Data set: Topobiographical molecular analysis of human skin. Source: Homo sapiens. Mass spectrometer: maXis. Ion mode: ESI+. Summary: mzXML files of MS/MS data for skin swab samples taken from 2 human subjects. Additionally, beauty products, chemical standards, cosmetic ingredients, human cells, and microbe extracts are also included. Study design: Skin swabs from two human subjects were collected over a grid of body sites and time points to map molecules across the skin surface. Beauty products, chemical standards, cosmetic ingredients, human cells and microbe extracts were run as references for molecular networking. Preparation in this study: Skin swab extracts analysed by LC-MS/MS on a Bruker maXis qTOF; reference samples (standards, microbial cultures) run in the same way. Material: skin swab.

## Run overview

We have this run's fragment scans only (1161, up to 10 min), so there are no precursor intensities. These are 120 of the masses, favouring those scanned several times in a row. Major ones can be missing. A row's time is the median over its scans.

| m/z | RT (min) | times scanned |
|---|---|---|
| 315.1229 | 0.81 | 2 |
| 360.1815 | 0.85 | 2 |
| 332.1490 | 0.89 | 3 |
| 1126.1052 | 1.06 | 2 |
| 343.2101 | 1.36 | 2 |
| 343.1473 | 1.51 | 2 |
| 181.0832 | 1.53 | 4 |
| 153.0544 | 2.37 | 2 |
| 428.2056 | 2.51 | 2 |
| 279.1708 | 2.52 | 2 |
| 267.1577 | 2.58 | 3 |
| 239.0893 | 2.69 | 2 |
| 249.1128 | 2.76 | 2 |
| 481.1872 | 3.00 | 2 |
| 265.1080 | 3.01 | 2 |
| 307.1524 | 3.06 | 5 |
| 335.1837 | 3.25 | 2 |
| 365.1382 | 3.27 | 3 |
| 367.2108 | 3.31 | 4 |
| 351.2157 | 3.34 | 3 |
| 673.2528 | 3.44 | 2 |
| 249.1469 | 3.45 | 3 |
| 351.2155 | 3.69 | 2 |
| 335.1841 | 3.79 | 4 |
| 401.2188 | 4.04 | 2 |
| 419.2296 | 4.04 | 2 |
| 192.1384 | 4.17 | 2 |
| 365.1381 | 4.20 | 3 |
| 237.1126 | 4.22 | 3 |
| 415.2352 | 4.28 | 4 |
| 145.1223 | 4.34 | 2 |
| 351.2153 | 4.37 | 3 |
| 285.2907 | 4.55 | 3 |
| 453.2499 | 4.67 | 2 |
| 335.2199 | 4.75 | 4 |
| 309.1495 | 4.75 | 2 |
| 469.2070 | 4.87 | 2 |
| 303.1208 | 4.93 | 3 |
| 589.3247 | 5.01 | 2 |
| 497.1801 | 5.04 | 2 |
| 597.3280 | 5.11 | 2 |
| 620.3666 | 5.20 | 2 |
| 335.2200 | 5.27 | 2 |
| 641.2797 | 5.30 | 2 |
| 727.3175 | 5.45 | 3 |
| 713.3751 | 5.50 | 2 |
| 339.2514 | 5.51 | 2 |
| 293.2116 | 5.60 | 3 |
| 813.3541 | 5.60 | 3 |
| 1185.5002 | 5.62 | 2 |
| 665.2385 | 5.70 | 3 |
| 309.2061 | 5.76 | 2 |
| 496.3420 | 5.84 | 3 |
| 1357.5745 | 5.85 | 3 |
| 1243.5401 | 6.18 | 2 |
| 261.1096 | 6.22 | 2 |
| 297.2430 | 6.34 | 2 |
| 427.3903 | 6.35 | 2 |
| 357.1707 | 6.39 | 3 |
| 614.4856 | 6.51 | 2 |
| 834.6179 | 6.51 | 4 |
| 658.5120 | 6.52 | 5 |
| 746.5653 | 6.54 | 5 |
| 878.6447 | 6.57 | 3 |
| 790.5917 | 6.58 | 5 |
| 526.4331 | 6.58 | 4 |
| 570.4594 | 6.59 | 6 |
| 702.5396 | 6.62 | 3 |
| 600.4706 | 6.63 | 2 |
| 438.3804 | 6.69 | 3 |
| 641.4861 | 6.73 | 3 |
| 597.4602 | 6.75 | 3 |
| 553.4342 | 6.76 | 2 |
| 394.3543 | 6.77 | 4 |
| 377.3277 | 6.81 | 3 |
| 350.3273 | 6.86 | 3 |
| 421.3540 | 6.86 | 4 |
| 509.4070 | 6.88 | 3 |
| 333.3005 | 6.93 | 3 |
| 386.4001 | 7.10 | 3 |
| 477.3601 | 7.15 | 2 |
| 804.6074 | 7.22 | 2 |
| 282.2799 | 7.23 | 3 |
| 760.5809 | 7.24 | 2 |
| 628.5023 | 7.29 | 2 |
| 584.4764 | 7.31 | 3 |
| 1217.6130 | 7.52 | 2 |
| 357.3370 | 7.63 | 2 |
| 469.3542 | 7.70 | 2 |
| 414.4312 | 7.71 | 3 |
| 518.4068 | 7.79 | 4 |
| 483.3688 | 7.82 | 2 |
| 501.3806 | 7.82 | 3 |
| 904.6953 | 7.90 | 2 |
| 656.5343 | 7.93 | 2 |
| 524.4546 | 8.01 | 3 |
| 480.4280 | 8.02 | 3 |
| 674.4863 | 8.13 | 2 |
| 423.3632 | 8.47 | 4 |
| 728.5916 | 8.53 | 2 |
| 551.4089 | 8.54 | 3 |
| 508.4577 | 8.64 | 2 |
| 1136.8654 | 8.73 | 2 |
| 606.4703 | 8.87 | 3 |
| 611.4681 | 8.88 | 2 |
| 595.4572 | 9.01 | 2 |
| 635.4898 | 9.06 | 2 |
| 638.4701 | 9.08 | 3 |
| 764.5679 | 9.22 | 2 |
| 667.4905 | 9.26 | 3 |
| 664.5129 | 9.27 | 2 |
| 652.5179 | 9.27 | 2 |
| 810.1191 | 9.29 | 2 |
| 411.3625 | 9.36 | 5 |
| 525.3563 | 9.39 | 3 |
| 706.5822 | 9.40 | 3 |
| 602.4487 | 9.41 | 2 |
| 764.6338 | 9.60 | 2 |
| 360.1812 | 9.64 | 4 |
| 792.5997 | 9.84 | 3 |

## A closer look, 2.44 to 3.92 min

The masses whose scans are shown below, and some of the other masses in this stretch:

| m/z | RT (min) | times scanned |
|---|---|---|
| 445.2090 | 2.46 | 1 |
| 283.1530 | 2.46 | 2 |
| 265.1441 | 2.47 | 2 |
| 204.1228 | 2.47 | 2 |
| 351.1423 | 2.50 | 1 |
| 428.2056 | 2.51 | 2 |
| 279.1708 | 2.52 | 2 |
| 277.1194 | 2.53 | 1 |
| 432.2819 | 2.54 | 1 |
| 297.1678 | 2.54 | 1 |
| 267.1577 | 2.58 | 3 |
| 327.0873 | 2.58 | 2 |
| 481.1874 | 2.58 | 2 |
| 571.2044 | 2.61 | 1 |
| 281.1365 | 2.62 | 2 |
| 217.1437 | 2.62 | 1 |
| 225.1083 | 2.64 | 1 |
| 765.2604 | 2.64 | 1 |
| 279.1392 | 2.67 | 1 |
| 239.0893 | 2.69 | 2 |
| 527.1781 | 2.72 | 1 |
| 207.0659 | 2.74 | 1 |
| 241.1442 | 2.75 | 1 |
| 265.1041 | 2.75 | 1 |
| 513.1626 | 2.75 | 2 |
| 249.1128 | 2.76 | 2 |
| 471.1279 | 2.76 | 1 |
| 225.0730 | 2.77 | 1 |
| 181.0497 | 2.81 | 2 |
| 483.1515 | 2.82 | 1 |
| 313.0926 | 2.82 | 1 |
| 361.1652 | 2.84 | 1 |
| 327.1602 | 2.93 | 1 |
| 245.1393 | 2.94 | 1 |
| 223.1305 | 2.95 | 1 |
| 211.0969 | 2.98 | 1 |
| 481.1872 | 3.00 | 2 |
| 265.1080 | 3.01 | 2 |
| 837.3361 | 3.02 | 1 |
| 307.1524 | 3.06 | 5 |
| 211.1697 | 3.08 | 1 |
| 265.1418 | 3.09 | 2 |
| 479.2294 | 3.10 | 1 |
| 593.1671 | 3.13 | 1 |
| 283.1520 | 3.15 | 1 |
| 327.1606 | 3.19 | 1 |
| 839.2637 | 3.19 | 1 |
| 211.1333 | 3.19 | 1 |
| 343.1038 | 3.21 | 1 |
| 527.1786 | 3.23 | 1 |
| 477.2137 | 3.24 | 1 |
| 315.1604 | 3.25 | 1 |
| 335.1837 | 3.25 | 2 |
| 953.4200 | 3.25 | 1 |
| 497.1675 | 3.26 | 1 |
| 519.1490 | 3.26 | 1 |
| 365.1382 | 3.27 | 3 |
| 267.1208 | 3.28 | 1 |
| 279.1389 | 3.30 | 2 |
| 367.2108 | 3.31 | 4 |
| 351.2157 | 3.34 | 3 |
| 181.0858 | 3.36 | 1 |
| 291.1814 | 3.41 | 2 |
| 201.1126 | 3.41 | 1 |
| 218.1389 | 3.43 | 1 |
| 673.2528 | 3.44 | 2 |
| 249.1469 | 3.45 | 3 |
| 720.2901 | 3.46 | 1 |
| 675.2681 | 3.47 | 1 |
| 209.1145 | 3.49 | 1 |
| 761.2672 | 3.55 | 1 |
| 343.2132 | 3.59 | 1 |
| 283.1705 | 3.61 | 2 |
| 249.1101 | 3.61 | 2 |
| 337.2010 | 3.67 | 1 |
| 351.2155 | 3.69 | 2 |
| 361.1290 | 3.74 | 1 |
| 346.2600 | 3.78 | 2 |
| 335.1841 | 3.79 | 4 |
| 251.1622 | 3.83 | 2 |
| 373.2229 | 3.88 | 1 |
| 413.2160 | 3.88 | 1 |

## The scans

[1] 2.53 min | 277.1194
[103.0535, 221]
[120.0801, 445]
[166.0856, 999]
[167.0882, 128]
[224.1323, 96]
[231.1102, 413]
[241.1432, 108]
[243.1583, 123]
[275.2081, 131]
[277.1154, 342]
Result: Tentative composition C14H17N2O4+. Likely class: Carboxylic acids and derivatives.
Peak formulas, by exact mass: 103.0535: C8H7+ (loss of C6H10N2O4) | 120.0801: C8H10N+ (loss of C6H7NO4) | 166.0856: C9H12NO2+ (loss of C5H5NO2) | 231.1102: C13H15N2O2+ (loss of CH2O2) | 277.1154: C14H17N2O4+ (precursor)

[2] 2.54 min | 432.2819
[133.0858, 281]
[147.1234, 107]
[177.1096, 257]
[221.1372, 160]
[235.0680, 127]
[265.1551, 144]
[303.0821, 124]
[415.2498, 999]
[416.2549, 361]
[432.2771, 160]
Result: Tentatively Nonaethylene glycol, OCCOCCOCCOCCOCCOCCOCCOCCOCCO (C18H38O10, [M+NH4]+). This scan alone may not settle the call.
Peak formulas, by exact mass: 133.0858: C6H13O3+ | 177.1096: C8H17O4+ | 221.1372: C10H21O5+ | 415.2498: C18H39O10+ (loss of NH3) | 432.2771: C18H42NO10+ (precursor)
Chance of each structure for C18H38O10 [M+NH4]+: Nonaethylene glycol, OCCOCCOCCOCCOCCOCCOCCOCCOCCO: 0.59 | something else: 0.41

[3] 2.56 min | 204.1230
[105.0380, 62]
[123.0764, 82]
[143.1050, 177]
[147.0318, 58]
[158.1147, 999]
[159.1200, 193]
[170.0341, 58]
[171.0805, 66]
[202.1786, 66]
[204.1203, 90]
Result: The ion is C9H18NO4+. Likely class: Carboxylic acids and derivatives.
Peak formulas, by exact mass: 143.1050: C8H15O2+ (loss of CH3NO2) | 158.1147: C8H16NO2+ (loss of CH2O2) | 204.1203: C9H18NO4+ (precursor)

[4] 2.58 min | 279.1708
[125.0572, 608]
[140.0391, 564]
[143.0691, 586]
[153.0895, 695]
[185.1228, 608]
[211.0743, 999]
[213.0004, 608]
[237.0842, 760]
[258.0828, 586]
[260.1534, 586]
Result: Tentative composition C15H23N2O3+. This scan alone may not settle the call. Some main peaks are unassigned, so the spectrum may be mixed.

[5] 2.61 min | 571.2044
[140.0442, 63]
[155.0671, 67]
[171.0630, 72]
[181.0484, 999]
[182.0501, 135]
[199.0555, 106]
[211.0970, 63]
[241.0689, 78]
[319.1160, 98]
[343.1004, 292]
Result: C26H35O14+; most likely C26H34O14 as [M+H]+. No structure assigned.
Peak formulas, by exact mass: 155.0671: C8H11O3+ | 171.0630: C8H11O4+ | 181.0484: C9H9O4+ | 211.0970: C11H15O4+ | 241.0689: C11H13O6+ | 319.1160: C17H19O6+ | 343.1004: C15H19O9+

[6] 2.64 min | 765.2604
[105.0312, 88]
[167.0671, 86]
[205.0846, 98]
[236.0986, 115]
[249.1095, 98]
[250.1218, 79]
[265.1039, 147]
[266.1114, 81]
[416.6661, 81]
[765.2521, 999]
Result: Tentatively Eleutheroside E, COc1cc(C2OCC3C(c4cc(OC)c(OC5OC(CO)C(O)C(O)C5O)c(OC)c4)OCC23)cc(OC)c1OC1OC(CO)C(O)C(O)C1O or a related isomer (C34H46O18, [M+Na]+). Another ion of the same compound would help confirm this.
Peak formulas, by exact mass: 205.0846: C12H13O3+ | 765.2521: C34H46NaO18+ (precursor)

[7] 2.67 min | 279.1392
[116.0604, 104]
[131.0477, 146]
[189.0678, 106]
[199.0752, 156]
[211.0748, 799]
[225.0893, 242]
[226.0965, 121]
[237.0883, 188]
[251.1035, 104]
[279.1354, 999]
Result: C19H19O2+; most likely C19H18O2 as [M+H]+. No structure assigned. This scan alone may not settle the call.
Peak formulas, by exact mass: 131.0477: C9H7O+ (loss of C10H12O) | 189.0678: C15H9+ (loss of C4H10O2) | 199.0752: C13H11O2+ (loss of C6H8) | 211.0748: C14H11O2+ (loss of C5H8) | 225.0893: C15H13O2+ (loss of C4H6) | 237.0883: C16H13O2+ (loss of C3H6) | 251.1035: C17H15O2+ (loss of C2H4) | 279.1354: C19H19O2+ (precursor)

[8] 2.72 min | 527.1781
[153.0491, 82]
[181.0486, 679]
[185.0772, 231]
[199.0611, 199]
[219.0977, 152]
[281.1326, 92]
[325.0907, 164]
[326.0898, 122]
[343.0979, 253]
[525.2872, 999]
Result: C24H31O13+; most likely C24H30O13 as [M+H]+. No structure assigned. This scan alone may not settle the call.
Peak formulas, by exact mass: 181.0486: C9H9O4+ | 185.0772: C9H13O4+ | 219.0977: C13H15O3+ | 281.1326: C22H17+ | 325.0907: C15H17O8+ | 343.0979: C15H19O9+ (loss of C9H12O4)
Chance of each structure for C24H30O13 [M+H]+: COc1cc(C(=O)OCC2OC(Oc3cc(OC)c(OC)c(OC)c3)C(O)C(O)C2O)cc(OC)c1O: 0.15 | COc1cc(OC)c(OC2OC(COC(=O)c3cc(OC)c(O)c(OC)c3)C(O)C(O)C2O)c(OC)c1 (in silico): 0.03 | something else: 0.82

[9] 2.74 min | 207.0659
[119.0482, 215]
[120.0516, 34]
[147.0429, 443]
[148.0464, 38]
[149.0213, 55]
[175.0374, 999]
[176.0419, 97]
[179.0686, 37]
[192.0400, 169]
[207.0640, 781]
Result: Likely Sinapic acid, COc1cc(C=CC(=O)O)cc(OC)c1O (C11H12O5, [M+H-H2O]+). Likely class: Cinnamic acids and derivatives.
Peak formulas, by exact mass: 119.0482: C8H7O+ (loss of C3H4O3) | 147.0429: C9H7O2+ coumaroyl acylium | 149.0213: C8H5O3+ (loss of C3H6O) | 175.0374: C10H7O3+ (loss of CH4O) | 207.0640: C11H11O4+ (precursor)
Chance of each structure for C11H12O5 [M+H-H2O]+: Sinapic acid, COc1cc(C=CC(=O)O)cc(OC)c1O: 0.82 | something else: 0.18

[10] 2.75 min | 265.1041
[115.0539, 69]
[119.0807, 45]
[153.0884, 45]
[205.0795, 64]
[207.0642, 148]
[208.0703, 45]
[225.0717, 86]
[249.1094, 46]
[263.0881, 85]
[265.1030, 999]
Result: Tentative composition C14H17O5+. This scan alone may not settle the call.

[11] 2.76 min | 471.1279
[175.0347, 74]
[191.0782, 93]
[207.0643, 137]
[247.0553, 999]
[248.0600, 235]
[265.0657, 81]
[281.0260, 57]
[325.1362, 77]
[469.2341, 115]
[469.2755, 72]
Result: Appears at about the same time as scan 9, and together they fit one molecule, C11H12O5, as [M+H-H2O]+ there and [2M+Na]+ here. Likely Sinapic acid, COc1cc(C=CC(=O)O)cc(OC)c1O (C11H12O5, [2M+Na]+). Likely class: Cinnamic acids and derivatives. Another ion of the same compound would help confirm this.
Peak formulas, by exact mass: 175.0347: C8H8NaO3+ | 207.0643: C11H11O4+ | 325.1362: C18H22NaO4+ (loss of C4H2O6)

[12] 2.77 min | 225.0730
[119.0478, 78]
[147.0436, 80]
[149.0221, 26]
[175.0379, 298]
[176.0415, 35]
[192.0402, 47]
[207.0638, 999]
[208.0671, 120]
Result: [M+H]+ of C11H12O5: Sinapic acid, COc1cc(C=CC(=O)O)cc(OC)c1O. Likely class: Cinnamic acids and derivatives.
Peak formulas, by exact mass: 119.0478: C8H7O+ (loss of C3H6O4) | 147.0436: C9H7O2+ coumaroyl acylium | 175.0379: C10H7O3+ | 207.0638: C11H11O4+ (loss of H2O)
Chance of each structure for C11H12O5 [M+H]+: Sinapic acid, COc1cc(C=CC(=O)O)cc(OC)c1O: 0.92 | something else: 0.08

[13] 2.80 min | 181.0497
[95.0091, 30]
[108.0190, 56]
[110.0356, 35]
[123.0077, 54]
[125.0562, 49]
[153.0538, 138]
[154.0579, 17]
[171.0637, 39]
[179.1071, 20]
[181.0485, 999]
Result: The ion is C9H9O4+.
Peak formulas, by exact mass: 153.0538: C8H9O3+ (loss of CO) | 181.0485: C9H9O4+ (precursor)

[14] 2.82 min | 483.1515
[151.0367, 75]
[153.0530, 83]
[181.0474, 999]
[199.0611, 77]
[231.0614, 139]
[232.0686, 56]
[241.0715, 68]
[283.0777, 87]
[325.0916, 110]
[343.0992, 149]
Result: Tentatively 4-Hydroxy-2-methoxyphenol 1-O-(6-O-syringoyl)glucoside, COc1cc(O)ccc1OC1OC(COC(=O)c2cc(OC)c(O)c(OC)c2)C(O)C(O)C1O or a related isomer (C22H26O12, [M+H]+). Likely class: Tannins.
Peak formulas, by exact mass: 151.0367: C8H7O3+ | 153.0530: C8H9O3+ | 181.0474: C9H9O4+ | 231.0614: C13H11O4+ | 241.0715: C11H13O6+ | 283.0777: C13H15O7+ | 325.0916: C15H17O8+ (loss of C7H10O4) | 343.0992: C15H19O9+ (loss of C7H8O3)
Chance of each structure for C22H26O12 [M+H]+: 4-Hydroxy-2-methoxyphenol 1-O-(6-O-syringoyl)glucoside, COc1cc(O)ccc1OC1OC(COC(=O)c2cc(OC)c(O)c(OC)c2)C(O)C(O)C1O: 0.19 | COc1cc(OC2OC(COC(=O)c3cc(OC)c(O)c(OC)c3)C(O)C(O)C2O)ccc1O: 0.11 | something else: 0.70

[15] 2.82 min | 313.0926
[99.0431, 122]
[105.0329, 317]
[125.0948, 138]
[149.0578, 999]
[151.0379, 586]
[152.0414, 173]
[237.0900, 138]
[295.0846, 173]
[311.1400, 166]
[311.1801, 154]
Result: Tentative composition C14H17O8+.
Peak formulas, by exact mass: 99.0431: C5H7O2+ | 105.0329: C7H5O+ | 125.0948: C8H13O+ (loss of C6H4O7) | 149.0578: C9H9O2+ (loss of C5H8O6) | 151.0379: C8H7O3+ (loss of C6H10O5)

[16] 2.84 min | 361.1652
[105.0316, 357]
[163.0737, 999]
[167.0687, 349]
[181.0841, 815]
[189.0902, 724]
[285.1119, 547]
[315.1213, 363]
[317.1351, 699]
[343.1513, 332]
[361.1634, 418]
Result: The ion is C20H25O6+.
Peak formulas, by exact mass: 105.0316: C7H5O+ | 163.0737: C10H11O2+ (loss of C10H14O4) | 167.0687: C9H11O3+ (loss of C11H14O3) | 181.0841: C10H13O3+ (loss of C10H12O3) | 189.0902: C12H13O2+ (loss of C8H12O4) | 285.1119: C17H17O4+ (loss of C3H8O2) | 315.1213: C18H19O5+ (loss of C2H6O) | 317.1351: C18H21O5+ (loss of C2H4O) | 343.1513: C20H23O5+ (loss of H2O) | 361.1634: C20H25O6+ (precursor)

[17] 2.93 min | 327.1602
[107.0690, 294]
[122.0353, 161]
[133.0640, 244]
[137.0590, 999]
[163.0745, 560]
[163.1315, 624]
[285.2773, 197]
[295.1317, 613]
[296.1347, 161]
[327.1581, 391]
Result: The ion is C20H23O4+.
Peak formulas, by exact mass: 107.0690: C4H11O3+ | 133.0640: C9H9O+ (loss of C11H14O3) | 137.0590: C8H9O2+ (loss of C12H14O2) | 163.0745: C10H11O2+ (loss of C10H12O2) | 295.1317: C19H19O3+ (loss of CH4O) | 327.1581: C20H23O4+ (precursor)
Chance of each structure for C20H26O6 [M+H-2H2O]+: Secoisolariciresinol, COc1cc(CC(CO)C(CO)Cc2ccc(O)c(OC)c2)ccc1O: 0.22 | something else: 0.78

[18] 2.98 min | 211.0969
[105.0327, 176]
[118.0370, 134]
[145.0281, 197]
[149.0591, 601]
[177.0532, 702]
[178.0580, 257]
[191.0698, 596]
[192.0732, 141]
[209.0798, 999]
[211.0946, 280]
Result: Tentative composition C11H15O4+.

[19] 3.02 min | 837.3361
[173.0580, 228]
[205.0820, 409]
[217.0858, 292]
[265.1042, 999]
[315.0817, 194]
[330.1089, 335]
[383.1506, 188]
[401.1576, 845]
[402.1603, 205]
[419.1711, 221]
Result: Tentative composition C44H53O16+.
Peak formulas, by exact mass: 173.0580: C11H9O2+ | 205.0820: C12H13O3+ | 217.0858: C13H13O3+ | 265.1042: C14H17O5+ | 315.0817: C17H15O6+ | 383.1506: C15H27O11+

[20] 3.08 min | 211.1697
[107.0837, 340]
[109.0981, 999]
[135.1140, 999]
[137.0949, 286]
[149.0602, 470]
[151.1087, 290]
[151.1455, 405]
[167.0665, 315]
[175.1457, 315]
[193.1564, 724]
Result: C13H23O2+; most likely C13H22O2 as [M+H]+. No structure assigned. This scan alone may not settle the call.
Peak formulas, by exact mass: 107.0837: C8H11+ (loss of C5H12O2) | 135.1140: C10H15+ (loss of C3H8O2) | 137.0949: C9H13O+ (loss of C4H10O) | 151.1087: C10H15O+ (loss of C3H8O) | 151.1455: C11H19+ (loss of C2H4O2) | 175.1457: C13H19+ (loss of 2 H2O) | 193.1564: C13H21O+ (loss of H2O)

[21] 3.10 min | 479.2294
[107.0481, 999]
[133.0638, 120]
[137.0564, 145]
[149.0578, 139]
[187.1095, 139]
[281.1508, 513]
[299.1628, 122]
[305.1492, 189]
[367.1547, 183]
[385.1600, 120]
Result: Tentative composition C25H35O9+.
Peak formulas, by exact mass: 107.0481: C7H7O+ | 133.0638: C9H9O+ | 149.0578: C9H9O2+ | 187.1095: C13H15O+ | 281.1508: C19H21O2+ (loss of C6H14O7) | 299.1628: C19H23O3+ (loss of C6H12O6) | 367.1547: C22H23O5+ | 385.1600: C22H25O6+
Chance of each structure for C25H34O9 [M+H]+: OCC1OC(OC(CCc2ccc(O)cc2)CC(O)CCc2ccc(O)cc2)C(O)C(O)C1O: 0.37 | OCC1OC(OC(CCCCc2ccc(O)c(O)c2)CCc2ccc(O)cc2)C(O)C(O)C1O: 0.03 | OCC1OC(OC(CCc2ccc(O)cc2)C(O)CCCc2ccc(O)cc2)C(O)C(O)C1O: 0.03 | something else: 0.57

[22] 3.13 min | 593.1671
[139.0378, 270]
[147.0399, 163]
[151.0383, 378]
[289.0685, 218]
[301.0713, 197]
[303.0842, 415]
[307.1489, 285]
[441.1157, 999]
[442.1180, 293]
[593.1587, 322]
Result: Tentative composition C31H29O12+.
Peak formulas, by exact mass: 139.0378: C7H7O3+ | 151.0383: C8H7O3+ | 289.0685: C15H13O6+ | 303.0842: C16H15O6+ | 441.1157: C23H21O9+ (loss of C8H8O3) | 593.1587: C31H29O12+ (precursor)
Chance of each structure for C31H28O12 [M+H]+: 8,8'-Methylenebiscatechin, Oc1ccc(C2Oc3c(Cc4c(O)cc(O)c5c4OC(c4ccc(O)c(O)c4)C(O)C5)c(O)cc(O)c3CC2O)cc1O: 0.44 | something else: 0.56

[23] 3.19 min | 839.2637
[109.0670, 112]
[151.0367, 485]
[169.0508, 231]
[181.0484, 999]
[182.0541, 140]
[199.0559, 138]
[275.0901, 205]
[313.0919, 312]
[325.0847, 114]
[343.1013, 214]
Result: C38H47O21+; most likely C38H46O21 as [M+H]+. No structure assigned. Likely class: Tannins.
Peak formulas, by exact mass: 151.0367: C8H7O3+ | 181.0484: C9H9O4+ | 275.0901: C15H15O5+ | 313.0919: C14H17O8+ | 325.0847: C22H13O3+ | 343.1013: C15H19O9+

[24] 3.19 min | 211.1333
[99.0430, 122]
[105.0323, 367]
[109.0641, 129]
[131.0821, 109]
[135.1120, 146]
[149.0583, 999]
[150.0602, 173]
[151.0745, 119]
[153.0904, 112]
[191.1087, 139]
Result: Tentative composition C12H19O3+.
Peak formulas, by exact mass: 99.0430: C5H7O2+ (loss of C7H12O) | 105.0323: C7H5O+ | 109.0641: C7H9O+ (loss of C5H10O2) | 149.0583: C9H9O2+ | 151.0745: C9H11O2+ (loss of C3H8O) | 153.0904: C9H13O2+ (loss of C3H6O)

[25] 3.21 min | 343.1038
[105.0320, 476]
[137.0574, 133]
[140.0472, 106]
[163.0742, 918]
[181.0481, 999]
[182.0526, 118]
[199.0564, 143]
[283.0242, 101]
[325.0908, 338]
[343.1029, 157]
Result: C15H19O9+; most likely C15H20O10 as [M+H-H2O]+. No structure assigned. This scan alone may not settle the call.
Peak formulas, by exact mass: 105.0320: C7H5O+ | 137.0574: C8H9O2+ | 163.0742: C10H11O2+ (loss of C5H8O7) | 181.0481: C9H9O4+ (loss of C6H10O5) | 199.0564: C9H11O5+ (loss of C6H8O4) | 325.0908: C15H17O8+ (loss of H2O) | 343.1029: C15H19O9+ (precursor)
Chance of each structure for C15H20O10 [M+H-H2O]+: COc1cc(C(=O)OCC2OC(O)C(O)C(O)C2O)cc(OC)c1O: 0.25 | Benzoic acid + 1O, 2MeO, O-Hex, COc1cc(C(=O)OC2OC(CO)C(O)C(O)C2O)cc(OC)c1O: 0.07 | Glucosyringic acid, COc1cc(C(=O)O)cc(OC)c1OC1OC(CO)C(O)C(O)C1O: 0.06 | something else: 0.62

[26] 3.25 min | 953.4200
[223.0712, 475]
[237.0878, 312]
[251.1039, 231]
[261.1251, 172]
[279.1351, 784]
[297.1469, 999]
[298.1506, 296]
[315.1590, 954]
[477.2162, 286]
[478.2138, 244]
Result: Tentative composition C50H65O18+.
Peak formulas, by exact mass: 223.0712: C15H11O2+ | 237.0878: C16H13O2+ | 251.1039: C17H15O2+ | 261.1251: C19H17O+ | 279.1351: C19H19O2+ | 297.1469: C19H21O3+
Chance of each structure for C25H32O9 [2M+H]+: OCC1OC(OC2CCc3ccc(O)c(c3)-c3cc(ccc3O)CCC(O)C2)C(O)C(O)C1O: 0.24 | something else: 0.76

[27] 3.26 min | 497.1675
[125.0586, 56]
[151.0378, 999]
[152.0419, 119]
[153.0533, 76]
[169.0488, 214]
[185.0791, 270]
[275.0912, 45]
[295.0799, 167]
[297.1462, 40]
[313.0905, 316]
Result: Tentatively COc1cc(C(=O)OCC2OC(Oc3cc(OC)c(OC)c(OC)c3)C(O)C(O)C2O)ccc1O or a related isomer (C23H28O12, [M+H]+). Likely class: Tannins.
Peak formulas, by exact mass: 125.0586: C7H9O2+ | 151.0378: C8H7O3+ | 153.0533: C8H9O3+ | 169.0488: C8H9O4+ | 185.0791: C9H13O4+ | 275.0912: C15H15O5+ | 295.0799: C14H15O7+ | 297.1462: C19H21O3+ | 313.0905: C14H17O8+ (loss of C9H12O4)

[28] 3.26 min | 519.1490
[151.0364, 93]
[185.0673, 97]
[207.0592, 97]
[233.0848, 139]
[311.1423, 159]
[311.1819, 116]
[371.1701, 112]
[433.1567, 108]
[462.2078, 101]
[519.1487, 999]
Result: Appears at about the same time as scan 27, and the two masses fit one molecule, C23H28O12, as [M+H]+ there and [M+Na]+ here. That would make the ion C23H28NaO12+.

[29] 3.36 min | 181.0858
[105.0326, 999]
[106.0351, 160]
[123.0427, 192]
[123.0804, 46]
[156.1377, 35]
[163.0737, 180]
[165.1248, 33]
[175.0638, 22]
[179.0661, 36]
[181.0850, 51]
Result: Tentative composition C8H14NaO3+.

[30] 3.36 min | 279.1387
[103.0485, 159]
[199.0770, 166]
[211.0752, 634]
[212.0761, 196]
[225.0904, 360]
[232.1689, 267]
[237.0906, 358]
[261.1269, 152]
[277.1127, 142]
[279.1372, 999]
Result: Tentative composition C19H19O2+.

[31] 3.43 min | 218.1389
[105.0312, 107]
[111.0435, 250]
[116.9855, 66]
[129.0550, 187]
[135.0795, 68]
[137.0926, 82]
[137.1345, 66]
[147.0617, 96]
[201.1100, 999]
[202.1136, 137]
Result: Tentative composition C10H20NO4+.
Peak formulas, by exact mass: 105.0312: C7H5O+ | 111.0435: C6H7O2+ | 129.0550: C6H9O3+ (loss of C4H11NO) | 135.0795: C9H11O+ | 201.1100: C10H17O4+ (loss of NH3)

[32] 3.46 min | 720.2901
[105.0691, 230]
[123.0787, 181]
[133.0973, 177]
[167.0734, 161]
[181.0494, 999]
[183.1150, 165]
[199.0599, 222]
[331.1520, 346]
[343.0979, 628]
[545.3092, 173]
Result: Tentative composition C35H46NO15+. This scan alone may not settle the call.
Peak formulas, by exact mass: 105.0691: C8H9+ | 123.0787: C8H11O+ | 181.0494: C9H9O4+ | 183.1150: C14H15+ | 199.0599: C9H11O5+ | 331.1520: C19H23O5+ | 343.0979: C15H19O9+
Chance of each structure for C35H42O15 [M+NH4]+: COc1cc(CC2COC(c3ccc(OC4OC(COC(=O)c5cc(OC)c(O)c(OC)c5)C(O)C(O)C4O)c(OC)c3)C2CO)ccc1O: 0.12 | COc1cc(C2c3cc(O)c(OC)cc3CC(CO)C2COC2OC(COC(=O)c3cc(OC)c(O)c(OC)c3)C(O)C(O)C2O)ccc1O: 0.10 | something else: 0.78

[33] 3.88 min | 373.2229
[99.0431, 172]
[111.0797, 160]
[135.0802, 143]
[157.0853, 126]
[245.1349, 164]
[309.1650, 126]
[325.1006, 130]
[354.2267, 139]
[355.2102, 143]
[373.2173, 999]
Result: The ion is C19H33O7+. Another ion of the same compound would help confirm this.

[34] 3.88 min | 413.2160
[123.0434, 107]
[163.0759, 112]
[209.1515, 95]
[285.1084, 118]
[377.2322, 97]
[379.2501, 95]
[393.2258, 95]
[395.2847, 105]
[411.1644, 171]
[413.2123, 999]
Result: The ion is C19H34NaO8+. Another ion of the same compound would help confirm this.

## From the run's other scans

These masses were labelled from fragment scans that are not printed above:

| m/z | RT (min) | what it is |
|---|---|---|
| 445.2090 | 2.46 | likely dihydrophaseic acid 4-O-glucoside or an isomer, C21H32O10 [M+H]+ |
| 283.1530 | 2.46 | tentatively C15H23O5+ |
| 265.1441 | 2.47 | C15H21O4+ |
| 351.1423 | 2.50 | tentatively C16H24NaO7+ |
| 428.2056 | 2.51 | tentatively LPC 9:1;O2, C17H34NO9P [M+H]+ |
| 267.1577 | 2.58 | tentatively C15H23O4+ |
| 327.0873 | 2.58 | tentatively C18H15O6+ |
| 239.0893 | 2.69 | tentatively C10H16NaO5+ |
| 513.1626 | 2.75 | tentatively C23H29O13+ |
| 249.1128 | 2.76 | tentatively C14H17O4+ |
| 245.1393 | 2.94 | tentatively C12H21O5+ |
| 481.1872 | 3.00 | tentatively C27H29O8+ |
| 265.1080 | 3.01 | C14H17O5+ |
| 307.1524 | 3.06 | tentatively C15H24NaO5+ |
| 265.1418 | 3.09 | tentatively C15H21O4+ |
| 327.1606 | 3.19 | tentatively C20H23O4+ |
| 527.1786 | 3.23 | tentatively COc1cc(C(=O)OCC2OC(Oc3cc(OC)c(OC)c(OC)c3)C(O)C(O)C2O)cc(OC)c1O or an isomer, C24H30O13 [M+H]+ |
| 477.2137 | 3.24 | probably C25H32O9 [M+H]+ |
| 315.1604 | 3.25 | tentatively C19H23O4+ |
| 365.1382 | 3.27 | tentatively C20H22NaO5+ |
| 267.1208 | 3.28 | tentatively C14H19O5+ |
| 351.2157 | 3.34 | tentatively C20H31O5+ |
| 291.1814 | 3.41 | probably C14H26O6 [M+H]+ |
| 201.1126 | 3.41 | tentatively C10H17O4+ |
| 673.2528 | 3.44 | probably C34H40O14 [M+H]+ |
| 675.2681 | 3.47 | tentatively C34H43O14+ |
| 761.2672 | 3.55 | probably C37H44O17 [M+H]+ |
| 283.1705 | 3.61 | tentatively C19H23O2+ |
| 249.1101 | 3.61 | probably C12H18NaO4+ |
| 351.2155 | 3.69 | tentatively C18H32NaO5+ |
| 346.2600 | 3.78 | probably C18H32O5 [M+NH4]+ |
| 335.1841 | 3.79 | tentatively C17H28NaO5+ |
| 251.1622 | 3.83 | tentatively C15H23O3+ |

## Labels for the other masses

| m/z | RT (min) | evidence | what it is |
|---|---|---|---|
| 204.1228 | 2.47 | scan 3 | C9H18NO4+ |
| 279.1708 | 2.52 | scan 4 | tentatively C15H23N2O3+ (the spectrum may be mixed) |
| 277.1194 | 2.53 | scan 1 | tentatively C14H17N2O4+ |
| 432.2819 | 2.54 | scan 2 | tentatively Nonaethylene glycol, C18H38O10 [M+NH4]+, usually a lab contaminant |
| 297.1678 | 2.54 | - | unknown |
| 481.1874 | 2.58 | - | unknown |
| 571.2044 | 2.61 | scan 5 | probably C26H34O14 [M+H]+ |
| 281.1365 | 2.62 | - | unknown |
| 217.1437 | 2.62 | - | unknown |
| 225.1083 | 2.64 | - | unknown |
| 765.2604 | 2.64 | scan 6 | tentatively Eleutheroside E or an isomer, C34H46O18 [M+Na]+ |
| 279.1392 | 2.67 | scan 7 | probably C19H18O2 [M+H]+ |
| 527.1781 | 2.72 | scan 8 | probably C24H30O13 [M+H]+ |
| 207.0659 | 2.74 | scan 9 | likely Sinapic acid, C11H12O5 [M+H-H2O]+ |
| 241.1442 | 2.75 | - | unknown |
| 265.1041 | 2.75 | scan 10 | tentatively C14H17O5+ |
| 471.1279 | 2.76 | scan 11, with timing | probably [2M+Na]+ of the molecule that gives 207.0659 (likely Sinapic acid) |
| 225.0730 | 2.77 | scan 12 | Sinapic acid, C11H12O5 [M+H]+ |
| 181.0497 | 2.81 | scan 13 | C9H9O4+ |
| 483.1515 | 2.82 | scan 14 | tentatively 4-Hydroxy-2-methoxyphenol 1-O-(6-O-syringoyl)glucoside or an isomer, C22H26O12 [M+H]+ |
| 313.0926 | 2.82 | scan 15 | tentatively C14H17O8+ |
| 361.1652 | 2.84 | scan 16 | C20H25O6+ |
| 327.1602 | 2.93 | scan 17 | C20H23O4+ |
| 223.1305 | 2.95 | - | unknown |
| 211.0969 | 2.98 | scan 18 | tentatively C11H15O4+ |
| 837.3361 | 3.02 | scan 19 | tentatively C44H53O16+ |
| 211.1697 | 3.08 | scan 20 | probably C13H22O2 [M+H]+ |
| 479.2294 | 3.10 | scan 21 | tentatively C25H35O9+ |
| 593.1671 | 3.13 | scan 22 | tentatively C31H29O12+ |
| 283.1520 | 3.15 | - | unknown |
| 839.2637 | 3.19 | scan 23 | probably C38H46O21 [M+H]+ |
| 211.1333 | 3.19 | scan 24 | tentatively C12H19O3+ |
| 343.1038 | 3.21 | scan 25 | probably C15H20O10 [M+H-H2O]+ |
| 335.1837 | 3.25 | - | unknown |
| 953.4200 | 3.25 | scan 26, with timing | probably [2M+H]+ of the molecule that gives 477.2137 (C25H32O9) |
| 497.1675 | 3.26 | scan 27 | tentatively COc1cc(C(=O)OCC2OC(Oc3cc(OC)c(OC)c(OC)c3)C(O)C(O)C2O)ccc1O or an isomer, C23H28O12 [M+H]+ |
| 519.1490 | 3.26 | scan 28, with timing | probably [M+Na]+ of the molecule that gives 497.1675 (C23H28O12) |
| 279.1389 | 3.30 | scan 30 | tentatively C19H19O2+ |
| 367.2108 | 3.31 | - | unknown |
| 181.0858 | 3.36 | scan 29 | tentatively C8H14NaO3+ |
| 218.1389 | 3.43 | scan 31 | tentatively C10H20NO4+ |
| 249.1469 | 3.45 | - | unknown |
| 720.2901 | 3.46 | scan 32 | tentatively C35H46NO15+ |
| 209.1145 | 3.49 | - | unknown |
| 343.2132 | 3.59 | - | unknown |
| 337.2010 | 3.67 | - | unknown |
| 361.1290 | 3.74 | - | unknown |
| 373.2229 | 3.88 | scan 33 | probably C19H33O7+ |
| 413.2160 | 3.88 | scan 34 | probably C19H34NaO8+ |

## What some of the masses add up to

- At 2.74 min, 2 masses probably come from one molecule, likely Sinapic acid (C11H12O5): 207.0659 [M+H-H2O]+ and 471.1279 [2M+Na]+.
- At 3.24 min, 2 masses probably come from one molecule, C25H32O9: 477.2137 [M+H]+ and 953.4200 [2M+H]+.
- At 3.26 min, 2 masses probably come from one molecule, tentatively COc1cc(C(=O)OCC2OC(Oc3cc(OC)c(OC)c(OC)c3)C(O)C(O)C2O)ccc1O or an isomer (C23H28O12): 497.1675 [M+H]+ and 519.1490 [M+Na]+.